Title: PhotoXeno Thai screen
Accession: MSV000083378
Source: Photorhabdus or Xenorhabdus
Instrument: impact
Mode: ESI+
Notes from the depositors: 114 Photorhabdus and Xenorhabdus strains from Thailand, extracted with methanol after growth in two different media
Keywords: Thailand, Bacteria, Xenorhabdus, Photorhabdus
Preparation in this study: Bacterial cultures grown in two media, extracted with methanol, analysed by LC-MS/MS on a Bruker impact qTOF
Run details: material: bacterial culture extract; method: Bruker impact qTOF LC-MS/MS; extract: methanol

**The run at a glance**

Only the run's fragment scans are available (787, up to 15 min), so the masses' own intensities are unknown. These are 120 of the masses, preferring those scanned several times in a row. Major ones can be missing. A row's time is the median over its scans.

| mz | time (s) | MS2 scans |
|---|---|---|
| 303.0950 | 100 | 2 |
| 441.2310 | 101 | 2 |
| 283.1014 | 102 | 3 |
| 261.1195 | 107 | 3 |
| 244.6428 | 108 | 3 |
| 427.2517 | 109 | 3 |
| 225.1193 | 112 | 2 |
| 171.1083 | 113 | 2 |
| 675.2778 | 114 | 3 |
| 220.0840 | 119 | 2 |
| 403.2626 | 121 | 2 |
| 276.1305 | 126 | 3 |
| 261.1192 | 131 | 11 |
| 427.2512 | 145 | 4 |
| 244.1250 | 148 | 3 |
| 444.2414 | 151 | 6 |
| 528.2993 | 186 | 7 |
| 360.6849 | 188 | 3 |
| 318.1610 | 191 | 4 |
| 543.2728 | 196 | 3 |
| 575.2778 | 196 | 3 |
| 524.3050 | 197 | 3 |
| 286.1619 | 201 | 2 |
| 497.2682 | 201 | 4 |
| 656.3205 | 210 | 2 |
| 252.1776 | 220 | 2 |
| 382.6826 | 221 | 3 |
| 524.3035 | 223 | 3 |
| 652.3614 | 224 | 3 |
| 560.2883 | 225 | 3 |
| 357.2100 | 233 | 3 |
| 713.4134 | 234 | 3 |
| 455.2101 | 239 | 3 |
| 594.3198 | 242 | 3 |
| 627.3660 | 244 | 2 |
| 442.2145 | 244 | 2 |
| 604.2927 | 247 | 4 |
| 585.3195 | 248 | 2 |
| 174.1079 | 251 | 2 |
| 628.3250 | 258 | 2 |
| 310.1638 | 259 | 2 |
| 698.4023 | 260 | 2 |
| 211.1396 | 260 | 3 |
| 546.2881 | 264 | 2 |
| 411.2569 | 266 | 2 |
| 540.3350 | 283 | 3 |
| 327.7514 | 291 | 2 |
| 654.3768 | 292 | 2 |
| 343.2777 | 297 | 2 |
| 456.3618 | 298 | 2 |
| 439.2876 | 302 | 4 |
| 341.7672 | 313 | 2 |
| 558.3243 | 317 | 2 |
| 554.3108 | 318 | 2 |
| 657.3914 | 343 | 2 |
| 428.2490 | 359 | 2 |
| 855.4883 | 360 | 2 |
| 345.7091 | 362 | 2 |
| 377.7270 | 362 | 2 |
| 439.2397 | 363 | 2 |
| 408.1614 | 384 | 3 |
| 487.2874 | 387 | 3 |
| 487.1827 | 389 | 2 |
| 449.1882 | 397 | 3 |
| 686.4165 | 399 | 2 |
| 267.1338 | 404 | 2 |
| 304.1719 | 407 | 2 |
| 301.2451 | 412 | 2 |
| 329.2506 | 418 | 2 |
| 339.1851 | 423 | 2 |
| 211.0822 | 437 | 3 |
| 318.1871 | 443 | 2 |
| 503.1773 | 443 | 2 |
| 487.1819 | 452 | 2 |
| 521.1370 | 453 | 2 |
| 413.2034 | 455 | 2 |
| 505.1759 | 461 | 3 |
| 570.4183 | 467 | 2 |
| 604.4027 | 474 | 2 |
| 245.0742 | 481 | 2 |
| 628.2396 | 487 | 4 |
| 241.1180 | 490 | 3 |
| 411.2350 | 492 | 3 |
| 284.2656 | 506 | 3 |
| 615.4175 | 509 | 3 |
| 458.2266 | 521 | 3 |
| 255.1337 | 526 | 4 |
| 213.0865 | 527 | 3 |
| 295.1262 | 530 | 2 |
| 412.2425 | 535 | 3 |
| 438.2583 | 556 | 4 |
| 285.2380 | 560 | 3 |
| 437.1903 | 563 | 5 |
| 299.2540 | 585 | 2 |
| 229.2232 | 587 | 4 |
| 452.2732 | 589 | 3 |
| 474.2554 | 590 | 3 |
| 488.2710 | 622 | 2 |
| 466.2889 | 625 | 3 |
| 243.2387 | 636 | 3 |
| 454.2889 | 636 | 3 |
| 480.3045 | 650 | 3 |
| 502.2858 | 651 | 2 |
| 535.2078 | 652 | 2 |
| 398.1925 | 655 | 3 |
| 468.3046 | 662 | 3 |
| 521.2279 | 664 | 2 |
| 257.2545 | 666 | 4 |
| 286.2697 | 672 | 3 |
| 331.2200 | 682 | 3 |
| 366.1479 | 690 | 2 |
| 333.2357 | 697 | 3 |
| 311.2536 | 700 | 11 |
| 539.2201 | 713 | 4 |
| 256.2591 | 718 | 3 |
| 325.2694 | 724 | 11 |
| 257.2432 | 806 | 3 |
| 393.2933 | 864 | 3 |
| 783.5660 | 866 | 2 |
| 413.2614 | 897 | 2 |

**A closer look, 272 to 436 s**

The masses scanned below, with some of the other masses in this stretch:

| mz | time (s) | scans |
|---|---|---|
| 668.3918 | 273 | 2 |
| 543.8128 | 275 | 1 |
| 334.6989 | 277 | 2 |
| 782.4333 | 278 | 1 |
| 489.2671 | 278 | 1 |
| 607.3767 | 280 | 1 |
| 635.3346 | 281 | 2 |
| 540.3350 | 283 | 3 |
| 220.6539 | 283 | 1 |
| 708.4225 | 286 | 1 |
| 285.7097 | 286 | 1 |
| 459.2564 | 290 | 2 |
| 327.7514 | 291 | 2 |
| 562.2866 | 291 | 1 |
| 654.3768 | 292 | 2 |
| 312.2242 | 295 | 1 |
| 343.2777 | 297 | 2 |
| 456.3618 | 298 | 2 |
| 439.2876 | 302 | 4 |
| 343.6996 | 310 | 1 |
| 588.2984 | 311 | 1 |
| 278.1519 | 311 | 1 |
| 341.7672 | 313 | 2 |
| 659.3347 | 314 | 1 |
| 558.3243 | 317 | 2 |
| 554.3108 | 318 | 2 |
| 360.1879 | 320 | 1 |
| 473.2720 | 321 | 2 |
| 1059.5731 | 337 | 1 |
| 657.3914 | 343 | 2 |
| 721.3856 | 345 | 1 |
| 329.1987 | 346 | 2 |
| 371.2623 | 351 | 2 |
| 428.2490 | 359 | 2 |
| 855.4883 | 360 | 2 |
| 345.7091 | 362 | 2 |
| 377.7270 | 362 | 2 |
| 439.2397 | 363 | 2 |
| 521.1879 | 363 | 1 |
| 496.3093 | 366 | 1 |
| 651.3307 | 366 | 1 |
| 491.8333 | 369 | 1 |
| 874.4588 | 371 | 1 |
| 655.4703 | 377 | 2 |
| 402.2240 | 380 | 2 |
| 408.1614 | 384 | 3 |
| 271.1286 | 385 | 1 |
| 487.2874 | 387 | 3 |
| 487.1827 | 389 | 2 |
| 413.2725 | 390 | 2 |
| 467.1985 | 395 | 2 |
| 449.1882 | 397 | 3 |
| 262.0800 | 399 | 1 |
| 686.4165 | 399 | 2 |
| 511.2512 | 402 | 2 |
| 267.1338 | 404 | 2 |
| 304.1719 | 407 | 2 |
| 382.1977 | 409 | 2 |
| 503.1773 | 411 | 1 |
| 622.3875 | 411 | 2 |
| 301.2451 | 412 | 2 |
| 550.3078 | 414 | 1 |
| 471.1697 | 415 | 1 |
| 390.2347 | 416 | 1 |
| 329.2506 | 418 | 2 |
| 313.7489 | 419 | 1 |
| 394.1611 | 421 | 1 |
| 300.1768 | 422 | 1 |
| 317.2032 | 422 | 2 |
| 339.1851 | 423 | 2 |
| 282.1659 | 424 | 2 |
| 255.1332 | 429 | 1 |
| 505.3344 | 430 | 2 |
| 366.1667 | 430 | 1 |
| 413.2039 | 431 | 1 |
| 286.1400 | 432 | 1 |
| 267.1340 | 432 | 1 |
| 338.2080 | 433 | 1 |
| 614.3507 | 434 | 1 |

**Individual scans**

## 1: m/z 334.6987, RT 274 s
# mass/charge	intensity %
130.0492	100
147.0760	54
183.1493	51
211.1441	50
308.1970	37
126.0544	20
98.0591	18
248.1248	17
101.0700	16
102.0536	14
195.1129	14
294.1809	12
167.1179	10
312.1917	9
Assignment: Small ions: 102.0536 C4H8NO2+, 101.0700 C4H9N2O+. Formula: undetermined. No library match.

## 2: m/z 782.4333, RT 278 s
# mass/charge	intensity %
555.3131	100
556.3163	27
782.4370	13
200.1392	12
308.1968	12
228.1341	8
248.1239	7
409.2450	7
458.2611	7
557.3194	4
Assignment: [M+H]+ of C35H59N9O11; a weak lead is CCC(C)C(NC(=O)C(N)CC(N)=O)C(=O)N1CCCC1C(=O)N1CCCC1C(=O)NC(CC(C)C)C(=O)NC(C(=O)NC(CCC(N)=O)C(=O)O)C(C)O or something close to it. Class: Polypeptides.
Assigned peaks: 782.4370: C35H60N9O11+ precursor; 228.1341: C10H18N3O3+; 200.1392: C9H18N3O2+
Ranked candidates for C35H59N9O11 [M+H]+: 0.26 CCC(C)C(NC(=O)C(N)CC(N)=O)C(=O)N1CCCC1C(=O)N1CCCC1C(=O)NC(CC(C)C)C(=O)NC(C(=O)NC(CCC(N)=O)C(=O)O)C(C)O; 0.74 other

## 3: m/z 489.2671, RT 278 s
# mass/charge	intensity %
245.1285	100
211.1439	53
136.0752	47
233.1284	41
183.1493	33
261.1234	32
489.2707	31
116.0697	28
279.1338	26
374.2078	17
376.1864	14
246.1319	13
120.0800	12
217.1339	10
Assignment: [M+H]+ of C25H36N4O6; a weak lead is CC(C)CC(N)C(=O)N1CCCC1C(=O)NC(Cc1ccc(O)cc1)C(=O)N1CCCC1C(=O)O or something close to it. Class: Polypeptides.
Assigned peaks: 489.2707: C25H37N4O6+ precursor; 217.1339: C13H17N2O+; 211.1439: C11H19N2O2+; 183.1493: C10H19N2O+; 136.0752: C8H10NO+; 116.0697: C5H10NO2+
Ranked candidates for C25H36N4O6 [M+H]+: 0.18 CC(C)CC(N)C(=O)N1CCCC1C(=O)NC(Cc1ccc(O)cc1)C(=O)N1CCCC1C(=O)O; 0.04 CCC(C)C(N)C(=O)N1CCCC1C(=O)NC(Cc1ccc(O)cc1)C(=O)N1CCCC1C(=O)O (in silico); 0.78 other

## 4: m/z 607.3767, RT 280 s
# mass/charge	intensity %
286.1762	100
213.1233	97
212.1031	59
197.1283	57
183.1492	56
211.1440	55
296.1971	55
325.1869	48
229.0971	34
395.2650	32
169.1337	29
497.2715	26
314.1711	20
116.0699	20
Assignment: [M+H]+ of C30H50N6O7; a weak lead is CC(C)C(NC(=O)C1CCCN1)C(=O)NC(C(=O)NC(C(=O)N1CCCC1C(=O)N1CCCC1C(=O)O)C(C)C)C(C)C or something close to it. Class: Polypeptides.
Assigned peaks: 229.0971: C13H13N2O2+; 213.1233: C10H17N2O3+; 211.1440: C11H19N2O2+; 197.1283: C10H17N2O2+; 183.1492: C10H19N2O+; 169.1337: C9H17N2O+; 116.0699: C5H10NO2+
Ranked candidates for C30H50N6O7 [M+H]+: 0.21 CC(C)C(NC(=O)C1CCCN1)C(=O)NC(C(=O)NC(C(=O)N1CCCC1C(=O)N1CCCC1C(=O)O)C(C)C)C(C)C; 0.06 CC(C)C(N)C(=O)N1CCCC1C(=O)NC(C(=O)NC(C(=O)N1CCCC1C(=O)N1CCCC1C(=O)O)C(C)C)C(C)C (in silico); 0.73 other

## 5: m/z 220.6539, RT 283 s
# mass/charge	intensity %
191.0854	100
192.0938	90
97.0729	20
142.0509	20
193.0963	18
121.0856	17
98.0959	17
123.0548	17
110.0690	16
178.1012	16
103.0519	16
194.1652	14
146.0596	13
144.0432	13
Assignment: Formula: undetermined. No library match.

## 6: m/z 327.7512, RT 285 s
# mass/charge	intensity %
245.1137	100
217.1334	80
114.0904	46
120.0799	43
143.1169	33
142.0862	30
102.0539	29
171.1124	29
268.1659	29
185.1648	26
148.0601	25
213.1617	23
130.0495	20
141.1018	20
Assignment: Small ions: 102.0539 C4H8NO2+. Formula: undetermined. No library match.

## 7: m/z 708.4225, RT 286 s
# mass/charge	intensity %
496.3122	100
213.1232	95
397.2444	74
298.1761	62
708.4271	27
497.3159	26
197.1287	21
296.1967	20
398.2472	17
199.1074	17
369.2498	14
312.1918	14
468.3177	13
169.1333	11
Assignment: [M+H]+ of C34H57N7O9; probably CC(C)C(NC(=O)C(NC(=O)C1CCCN1C(=O)C(N)C(C)O)C(C)C)C(=O)NC(C(=O)N1CCCC1C(=O)N1CCCC1C(=O)O)C(C)C or a near isomer. Class: Polypeptides.
Assigned peaks: 708.4271: C34H58N7O9+ precursor; 213.1232: C10H17N2O3+; 199.1074: C9H15N2O3+; 197.1287: C10H17N2O2+; 169.1333: C9H17N2O+

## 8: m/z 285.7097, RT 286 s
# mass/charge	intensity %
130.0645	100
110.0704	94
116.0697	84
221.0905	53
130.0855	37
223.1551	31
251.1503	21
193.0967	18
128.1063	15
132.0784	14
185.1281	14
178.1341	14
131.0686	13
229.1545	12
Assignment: Formula: undetermined. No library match.

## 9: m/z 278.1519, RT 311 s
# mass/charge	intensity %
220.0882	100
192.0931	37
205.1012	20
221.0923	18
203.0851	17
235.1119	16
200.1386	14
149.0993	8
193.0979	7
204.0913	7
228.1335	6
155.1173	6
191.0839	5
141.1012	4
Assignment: Level 4: C19H19NO | [M+H]+.
Assigned peaks: 235.1119: C17H15O+ (C2H5N lost); 205.1012: C16H13+ (C3H7NO lost); 203.0851: C16H11+ (C3H9NO lost); 191.0839: C15H11+ (C4H9NO lost)

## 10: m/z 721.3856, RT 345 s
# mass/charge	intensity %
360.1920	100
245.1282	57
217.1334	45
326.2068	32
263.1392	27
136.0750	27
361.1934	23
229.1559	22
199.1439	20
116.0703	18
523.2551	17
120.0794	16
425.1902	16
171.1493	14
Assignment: Likely formula C38H52N6O8 ([M+H]+, ion C38H53N6O8+). Class: Polypeptides.
Assigned peaks: 523.2551: C28H35N4O6+; 217.1334: C13H17N2O+; 199.1439: C10H19N2O2+; 171.1493: C9H19N2O+; 136.0750: C8H10NO+; 116.0703: C5H10NO2+

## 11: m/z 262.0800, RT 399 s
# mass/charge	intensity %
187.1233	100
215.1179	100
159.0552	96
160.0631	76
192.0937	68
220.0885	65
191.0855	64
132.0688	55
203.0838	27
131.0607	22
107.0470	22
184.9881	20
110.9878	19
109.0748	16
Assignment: Formula: undetermined. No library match.

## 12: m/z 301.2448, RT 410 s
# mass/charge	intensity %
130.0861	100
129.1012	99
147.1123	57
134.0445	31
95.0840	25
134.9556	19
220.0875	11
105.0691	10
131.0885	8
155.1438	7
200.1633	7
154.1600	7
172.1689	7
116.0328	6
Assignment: [M+H]+ of C16H32N2O3; best candidate, uncertain: Lys-C10:0, CCCCCCCCCC(=O)NC(CCCCN)C(=O)O. A better scan would help confirm this.
Assigned peaks: 200.1633: C11H22NO2+; 172.1689: C10H22NO+; 155.1438: C10H19O+; 154.1600: C10H20N+; 147.1123: C6H15N2O2+; 130.0861: C6H12NO2+; 129.1012: C6H13N2O+; 116.0328: C4H6NO3+; 105.0691: C8H9+; 95.0840: C7H11+
Ranked candidates for C16H32N2O3 [M+H]+: 0.66 Lys-C10:0, CCCCCCCCCC(=O)NC(CCCCN)C(=O)O; 0.34 other

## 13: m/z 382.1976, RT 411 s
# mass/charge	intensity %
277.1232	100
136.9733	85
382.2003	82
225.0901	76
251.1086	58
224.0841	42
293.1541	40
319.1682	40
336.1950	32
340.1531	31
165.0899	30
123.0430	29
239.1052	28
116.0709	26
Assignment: Best ion formula, uncertain: C23H28NO4+.
Assigned peaks: 382.2003: C23H28NO4+ precursor; 340.1531: C20H22NO4+ (C3H6 lost); 336.1950: C22H26NO2+ (CH2O2 lost); 319.1682: C22H23O2+ (CH5NO2 lost); 293.1541: C20H21O2+ (C3H7NO2 lost); 277.1232: C19H17O2+; 239.1052: C16H15O2+; 225.0901: C15H13O2+; 165.0899: C10H13O2+; 123.0430: C7H7O2+; 116.0709: C5H10NO2+

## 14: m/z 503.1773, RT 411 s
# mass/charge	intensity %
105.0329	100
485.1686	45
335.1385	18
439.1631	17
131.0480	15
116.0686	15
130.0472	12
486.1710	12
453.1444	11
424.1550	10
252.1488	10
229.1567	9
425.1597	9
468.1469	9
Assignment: Likely formula C28H26N2O7 ([M+H]+, ion C28H27N2O7+).
Assigned peaks: 485.1686: C28H25N2O6+ (H2O lost); 468.1469: C28H22NO6+ (H2O + NH3 lost); 453.1444: C27H21N2O5+; 439.1631: C27H23N2O4+ (CH2O2 + H2O lost); 424.1550: C27H22NO4+ (CH5NO3 lost); 229.1567: C16H21O+; 131.0480: C9H7O+; 116.0686: C5H10NO2+; 105.0329: C7H5O+

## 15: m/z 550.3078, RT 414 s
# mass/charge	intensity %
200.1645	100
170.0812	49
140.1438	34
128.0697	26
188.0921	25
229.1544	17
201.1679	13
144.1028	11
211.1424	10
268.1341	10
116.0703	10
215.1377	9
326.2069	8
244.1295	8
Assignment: Small ions: 144.1028 C7H14NO2+, 140.1438 C9H18N+, 116.0703 C5H10NO2+. Formula: undetermined. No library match.

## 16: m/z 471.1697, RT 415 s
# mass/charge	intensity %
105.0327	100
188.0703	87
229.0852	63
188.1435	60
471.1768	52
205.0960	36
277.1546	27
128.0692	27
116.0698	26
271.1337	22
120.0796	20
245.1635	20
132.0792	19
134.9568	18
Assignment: [M+Na]+ of C22H28N2O8; best candidate, uncertain: CC(=O)NC1CC(=O)OC1C(O)C(=O)NC(CC(C)C)C1Cc2cccc(O)c2C(=O)O1. A better scan would help confirm this.
Assigned peaks: 229.0852: C14H13O3+; 188.1435: C13H18N+; 188.0703: C11H10NO2+; 116.0698: C5H10NO2+; 105.0327: C7H5O+
Ranked candidates for C22H28N2O8 [M+Na]+: 0.57 CC(=O)NC1CC(=O)OC1C(O)C(=O)NC(CC(C)C)C1Cc2cccc(O)c2C(=O)O1; 0.43 other

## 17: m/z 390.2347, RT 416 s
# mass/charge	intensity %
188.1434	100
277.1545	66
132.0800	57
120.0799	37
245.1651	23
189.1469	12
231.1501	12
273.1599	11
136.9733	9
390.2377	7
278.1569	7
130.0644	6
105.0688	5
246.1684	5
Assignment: Best ion formula, uncertain: C21H32N3O4+.
Assigned peaks: 390.2377: C21H32N3O4+ precursor; 273.1599: C16H21N2O2+; 245.1651: C15H21N2O+; 231.1501: C14H19N2O+; 188.1434: C13H18N+; 132.0800: C9H10N+; 130.0644: C9H8N+; 105.0688: C8H9+

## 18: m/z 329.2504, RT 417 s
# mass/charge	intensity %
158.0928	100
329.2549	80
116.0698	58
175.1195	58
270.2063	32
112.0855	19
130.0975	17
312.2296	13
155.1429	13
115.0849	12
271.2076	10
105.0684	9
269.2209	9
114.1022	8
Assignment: [M+H]+ of C16H32N4O3; a weak lead is C10:0 N-Acyl Arginine, CCCCCCCCCC(=O)NC(CCCNC(=N)N)C(=O)O or something close to it. This structure is predicted, not taken from a compound database. Class: Carboxylic acids and derivatives.
Assigned peaks: 329.2549: C16H33N4O3+ precursor; 312.2296: C16H30N3O3+ (NH3 lost); 270.2063: C15H28NO3+ (CH5N3 lost); 269.2209: C15H29N2O2+ (CH4N2O lost); 155.1429: C10H19O+; 130.0975: C5H12N3O+; 116.0698: C5H10NO2+; 115.0849: C5H11N2O+; 114.1022: C5H12N3+; 112.0855: C5H10N3+; 105.0684: C8H9+

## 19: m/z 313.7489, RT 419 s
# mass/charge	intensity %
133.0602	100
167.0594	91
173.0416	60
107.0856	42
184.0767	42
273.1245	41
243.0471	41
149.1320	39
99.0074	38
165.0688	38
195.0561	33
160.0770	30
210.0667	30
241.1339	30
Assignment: Small ions: 107.0856 C8H11+. Formula: undetermined. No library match.

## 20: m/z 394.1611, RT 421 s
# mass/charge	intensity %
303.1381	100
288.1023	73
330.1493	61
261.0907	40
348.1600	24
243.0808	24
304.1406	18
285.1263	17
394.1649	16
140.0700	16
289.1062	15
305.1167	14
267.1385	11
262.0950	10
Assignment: Tentative formulas, best first: C23H24NO5+, score 0.55. Under C23H24NO5+: fragments: 348.1600 C22H22NO3+, 330.1493 C22H20NO2+, 305.1167 C20H17O3+, 303.1381 C21H19O2+, 288.1023 C19H14NO2+, 285.1263 C21H17O+, 267.1385 C18H19O2+, 261.0907 C18H13O2+, 243.0808 C18H11O+, 140.0700 C7H10NO2+. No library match.

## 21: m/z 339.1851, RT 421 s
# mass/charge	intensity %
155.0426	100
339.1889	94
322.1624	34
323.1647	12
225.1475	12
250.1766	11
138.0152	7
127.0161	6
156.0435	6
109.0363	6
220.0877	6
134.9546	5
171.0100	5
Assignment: Level 3: related to the [M+Na]+ ion of 3-hydroxylauroyl asparagine, CCCCCCCCCC(O)CC(=O)NC(CC(N)=O)C(=O)O, with -CH2 (-14.0157 Da). So [M+Na]+ of C15H28N2O5. The link is tentative.
Assigned peaks: 339.1889: C15H28N2NaO5+ precursor; 322.1624: C15H25NNaO5+ (NH3 lost); 225.1475: C13H21O3+; 138.0152: C4H5NNaO3+; 109.0363: C3H6N2NaO+

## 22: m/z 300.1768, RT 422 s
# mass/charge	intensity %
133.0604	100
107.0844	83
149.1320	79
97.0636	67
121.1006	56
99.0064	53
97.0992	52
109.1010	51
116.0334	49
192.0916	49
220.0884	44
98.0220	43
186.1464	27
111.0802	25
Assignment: Best ion formula, uncertain: C15H26NO5+. A better scan would help confirm this.
Assigned peaks: 186.1464: C10H20NO2+; 149.1320: C11H17+; 121.1006: C9H13+; 116.0334: C4H6NO3+; 111.0802: C7H11O+; 109.1010: C8H13+; 107.0844: C8H11+; 99.0064: C4H3O3+; 98.0220: C4H4NO2+; 97.0992: C7H13+; 97.0636: C6H9O+

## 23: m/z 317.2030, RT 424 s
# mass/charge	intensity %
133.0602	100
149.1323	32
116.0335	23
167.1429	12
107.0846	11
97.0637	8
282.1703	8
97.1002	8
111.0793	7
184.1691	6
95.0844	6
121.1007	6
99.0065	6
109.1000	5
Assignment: Elutes with scan 21, and the two masses fit one molecule, C15H28N2O5, as [M+Na]+ there and [M+H]+ here. Going by this scan only: Small ions: 149.1323 C11H17+, 97.1002 C7H13+. Tentative formulas, best first: C15H29N2O5+, score 0.20. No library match.

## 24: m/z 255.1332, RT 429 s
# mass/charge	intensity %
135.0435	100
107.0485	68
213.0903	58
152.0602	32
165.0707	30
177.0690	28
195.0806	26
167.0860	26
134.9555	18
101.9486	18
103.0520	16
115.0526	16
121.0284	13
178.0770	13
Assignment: Tentative formulas, best first: C17H19O2+, score 0.41. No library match.

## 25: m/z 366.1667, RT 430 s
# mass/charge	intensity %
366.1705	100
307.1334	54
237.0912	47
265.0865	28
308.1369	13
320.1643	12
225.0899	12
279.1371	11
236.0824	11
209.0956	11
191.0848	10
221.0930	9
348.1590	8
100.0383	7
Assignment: Best ion formula, uncertain: C22H24NO4+.
Assigned peaks: 366.1705: C22H24NO4+ precursor; 348.1590: C22H22NO3+ (H2O lost); 320.1643: C21H22NO2+ (CH2O2 lost); 307.1334: C20H19O3+ (C2H5NO lost); 279.1371: C19H19O2+ (C3H5NO2 lost); 237.0912: C16H13O2+; 225.0899: C15H13O2+; 221.0930: C16H13O+; 209.0956: C15H13O+; 191.0848: C15H11+; 100.0383: C4H6NO2+

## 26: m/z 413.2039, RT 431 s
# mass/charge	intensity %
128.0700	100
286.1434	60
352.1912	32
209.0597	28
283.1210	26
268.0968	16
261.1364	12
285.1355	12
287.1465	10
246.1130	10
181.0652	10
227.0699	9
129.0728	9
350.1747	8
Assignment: Best ion formula, uncertain: C23H29N2O5+.
Assigned peaks: 352.1912: C22H26NO3+ (CH3NO2 lost); 350.1747: C22H24NO3+ (CH5NO2 lost); 286.1434: C17H20NO3+; 285.1355: C20H17N2+; 283.1210: C20H15N2+; 268.0968: C16H14NO3+; 261.1364: C18H17N2+; 246.1130: C14H16NO3+; 227.0699: C14H11O3+; 209.0597: C14H9O2+; 181.0652: C13H9O+; 128.0700: C6H10NO2+

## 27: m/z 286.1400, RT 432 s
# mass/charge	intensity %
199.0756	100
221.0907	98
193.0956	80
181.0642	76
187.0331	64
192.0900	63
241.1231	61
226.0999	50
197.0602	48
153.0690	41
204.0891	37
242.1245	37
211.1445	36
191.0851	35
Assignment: Likely calcium adduct ion: CaC11H27O4Na+.

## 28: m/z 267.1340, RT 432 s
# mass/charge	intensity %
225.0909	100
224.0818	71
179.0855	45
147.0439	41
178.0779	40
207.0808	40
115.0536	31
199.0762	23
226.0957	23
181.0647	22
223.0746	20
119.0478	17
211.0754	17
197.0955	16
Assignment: Likely calcium adduct ion: CaC9H25NO5+.

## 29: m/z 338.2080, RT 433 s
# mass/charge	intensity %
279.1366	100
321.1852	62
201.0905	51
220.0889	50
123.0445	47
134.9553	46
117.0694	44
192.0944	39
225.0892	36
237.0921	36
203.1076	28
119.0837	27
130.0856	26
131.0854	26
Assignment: Losses from the precursor: C3H9N to 279.1366. Tentative formulas, best first: C22H28NO2+, score 0.84. Top candidate: [M+H]+ of C22H27NO2. Under C22H28NO2+: peaks explained: 321.1852 C22H25O2+, 279.1366 C19H19O2+, 237.0921 C16H13O2+, 225.0892 C15H13O2+, 203.1076 C13H15O2+, 201.0905 C13H13O2+, 131.0854 C10H11+, 130.0856 C6H12NO2+, 123.0445 C7H7O2+, 119.0837 C9H11+, 117.0694 C9H9+. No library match.

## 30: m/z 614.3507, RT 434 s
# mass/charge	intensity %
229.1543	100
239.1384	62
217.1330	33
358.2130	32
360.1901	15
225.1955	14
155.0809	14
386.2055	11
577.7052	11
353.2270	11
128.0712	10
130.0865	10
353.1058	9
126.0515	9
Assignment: Likely formula C32H47N5O7 ([M+H]+, ion C32H48N5O7+). A better scan would help confirm this.
Assigned peaks: 353.1058: C14H17N4O7+; 239.1384: C12H19N2O3+; 229.1543: C11H21N2O3+; 225.1955: C13H25N2O+; 217.1330: C13H17N2O+; 155.0809: C7H11N2O2+; 130.0865: C6H12NO2+; 128.0712: C6H10NO2+

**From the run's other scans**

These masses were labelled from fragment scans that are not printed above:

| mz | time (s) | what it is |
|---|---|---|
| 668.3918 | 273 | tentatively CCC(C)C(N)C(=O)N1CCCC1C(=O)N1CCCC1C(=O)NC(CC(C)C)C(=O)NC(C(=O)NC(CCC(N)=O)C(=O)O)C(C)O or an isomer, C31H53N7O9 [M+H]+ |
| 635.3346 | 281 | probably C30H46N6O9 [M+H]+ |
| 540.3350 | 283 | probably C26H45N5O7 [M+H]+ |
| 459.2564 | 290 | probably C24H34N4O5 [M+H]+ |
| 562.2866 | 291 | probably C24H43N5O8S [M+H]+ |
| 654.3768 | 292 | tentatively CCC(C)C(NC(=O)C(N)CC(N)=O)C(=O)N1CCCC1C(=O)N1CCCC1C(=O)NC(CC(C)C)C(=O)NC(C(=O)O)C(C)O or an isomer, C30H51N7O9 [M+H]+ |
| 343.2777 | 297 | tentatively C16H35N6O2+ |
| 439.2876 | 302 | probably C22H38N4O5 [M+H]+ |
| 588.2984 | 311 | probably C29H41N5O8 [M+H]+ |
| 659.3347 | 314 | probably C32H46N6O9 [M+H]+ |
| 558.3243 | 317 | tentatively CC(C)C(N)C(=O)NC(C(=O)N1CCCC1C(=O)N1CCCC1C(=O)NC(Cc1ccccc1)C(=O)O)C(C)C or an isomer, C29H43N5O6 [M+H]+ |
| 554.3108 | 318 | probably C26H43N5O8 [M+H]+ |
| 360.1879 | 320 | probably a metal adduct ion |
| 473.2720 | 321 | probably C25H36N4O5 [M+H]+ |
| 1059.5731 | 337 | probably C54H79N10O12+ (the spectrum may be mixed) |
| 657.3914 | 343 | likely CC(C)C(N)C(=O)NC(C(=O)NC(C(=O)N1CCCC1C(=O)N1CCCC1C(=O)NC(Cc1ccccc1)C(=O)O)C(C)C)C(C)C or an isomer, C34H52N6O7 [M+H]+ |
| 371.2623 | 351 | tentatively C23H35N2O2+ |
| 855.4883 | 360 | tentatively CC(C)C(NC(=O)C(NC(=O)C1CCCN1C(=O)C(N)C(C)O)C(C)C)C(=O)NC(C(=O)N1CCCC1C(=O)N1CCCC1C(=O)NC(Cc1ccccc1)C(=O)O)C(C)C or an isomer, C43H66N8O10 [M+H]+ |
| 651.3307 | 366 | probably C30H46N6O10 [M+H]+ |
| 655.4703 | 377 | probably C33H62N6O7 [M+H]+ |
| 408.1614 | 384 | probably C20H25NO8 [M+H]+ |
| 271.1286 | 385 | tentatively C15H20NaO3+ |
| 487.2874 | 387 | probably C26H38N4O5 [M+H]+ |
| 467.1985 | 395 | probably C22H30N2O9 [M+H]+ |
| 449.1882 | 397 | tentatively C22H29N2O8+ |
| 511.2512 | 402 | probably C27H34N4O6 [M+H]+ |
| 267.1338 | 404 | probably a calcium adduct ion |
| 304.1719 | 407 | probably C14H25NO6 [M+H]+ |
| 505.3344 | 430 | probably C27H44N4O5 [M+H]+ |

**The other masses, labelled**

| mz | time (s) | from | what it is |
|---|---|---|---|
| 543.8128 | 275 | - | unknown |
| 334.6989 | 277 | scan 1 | unknown |
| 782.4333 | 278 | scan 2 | tentatively CCC(C)C(NC(=O)C(N)CC(N)=O)C(=O)N1CCCC1C(=O)N1CCCC1C(=O)NC(CC(C)C)C(=O)NC(C(=O)NC(CCC(N)=O)C(=O)O)C(C)O or an isomer, C35H59N9O11 [M+H]+ |
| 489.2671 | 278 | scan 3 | tentatively CC(C)CC(N)C(=O)N1CCCC1C(=O)NC(Cc1ccc(O)cc1)C(=O)N1CCCC1C(=O)O or an isomer, C25H36N4O6 [M+H]+ |
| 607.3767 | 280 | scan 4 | tentatively CC(C)C(NC(=O)C1CCCN1)C(=O)NC(C(=O)NC(C(=O)N1CCCC1C(=O)N1CCCC1C(=O)O)C(C)C)C(C)C or an isomer, C30H50N6O7 [M+H]+ |
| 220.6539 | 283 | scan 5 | unknown |
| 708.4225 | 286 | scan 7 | likely CC(C)C(NC(=O)C(NC(=O)C1CCCN1C(=O)C(N)C(C)O)C(C)C)C(=O)NC(C(=O)N1CCCC1C(=O)N1CCCC1C(=O)O)C(C)C or an isomer, C34H57N7O9 [M+H]+ |
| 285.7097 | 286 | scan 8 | unknown |
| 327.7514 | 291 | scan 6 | unknown |
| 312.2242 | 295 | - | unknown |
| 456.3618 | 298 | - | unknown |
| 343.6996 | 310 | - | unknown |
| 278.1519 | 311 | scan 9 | probably C19H19NO [M+H]+ |
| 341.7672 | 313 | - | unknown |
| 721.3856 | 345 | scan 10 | probably C38H52N6O8 [M+H]+ |
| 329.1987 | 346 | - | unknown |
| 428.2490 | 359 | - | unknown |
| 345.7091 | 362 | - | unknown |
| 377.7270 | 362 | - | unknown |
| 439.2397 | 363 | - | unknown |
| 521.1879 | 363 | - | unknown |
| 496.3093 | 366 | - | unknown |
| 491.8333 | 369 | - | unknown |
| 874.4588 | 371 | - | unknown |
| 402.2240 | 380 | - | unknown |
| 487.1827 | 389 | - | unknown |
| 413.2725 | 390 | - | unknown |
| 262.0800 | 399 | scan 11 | unknown |
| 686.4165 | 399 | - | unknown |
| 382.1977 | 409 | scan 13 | tentatively C23H28NO4+ |
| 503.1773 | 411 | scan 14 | probably C28H26N2O7 [M+H]+ |
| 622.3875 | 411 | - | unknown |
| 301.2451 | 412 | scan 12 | tentatively Lys-C10:0, C16H32N2O3 [M+H]+ |
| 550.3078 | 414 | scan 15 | unknown |
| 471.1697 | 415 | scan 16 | tentatively CC(=O)NC1CC(=O)OC1C(O)C(=O)NC(CC(C)C)C1Cc2cccc(O)c2C(=O)O1, C22H28N2O8 [M+Na]+ |
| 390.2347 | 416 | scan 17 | tentatively C21H32N3O4+ |
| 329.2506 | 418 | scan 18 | tentatively C10:0 N-Acyl Arginine or an isomer, C16H32N4O3 [M+H]+ |
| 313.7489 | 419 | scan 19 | unknown |
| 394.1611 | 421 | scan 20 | unknown |
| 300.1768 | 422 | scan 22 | tentatively C15H26NO5+ |
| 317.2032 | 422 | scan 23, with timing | probably [M+H]+ of the molecule that gives 339.1851 (C15H28N2O5) |
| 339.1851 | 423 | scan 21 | probably C15H28N2O5 [M+Na]+ |
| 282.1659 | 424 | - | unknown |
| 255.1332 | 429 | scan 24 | unknown |
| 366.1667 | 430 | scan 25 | tentatively C22H24NO4+ |
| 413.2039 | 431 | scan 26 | tentatively C23H29N2O5+ |
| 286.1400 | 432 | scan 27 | probably a calcium adduct ion |
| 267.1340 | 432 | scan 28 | probably a calcium adduct ion |
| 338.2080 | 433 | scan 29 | unknown |
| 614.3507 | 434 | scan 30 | probably C32H47N5O7 [M+H]+ |

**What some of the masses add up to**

- At 423 s, 2 masses probably come from one molecule, C15H28N2O5: 339.1851 [M+Na]+ and 317.2032 [M+H]+.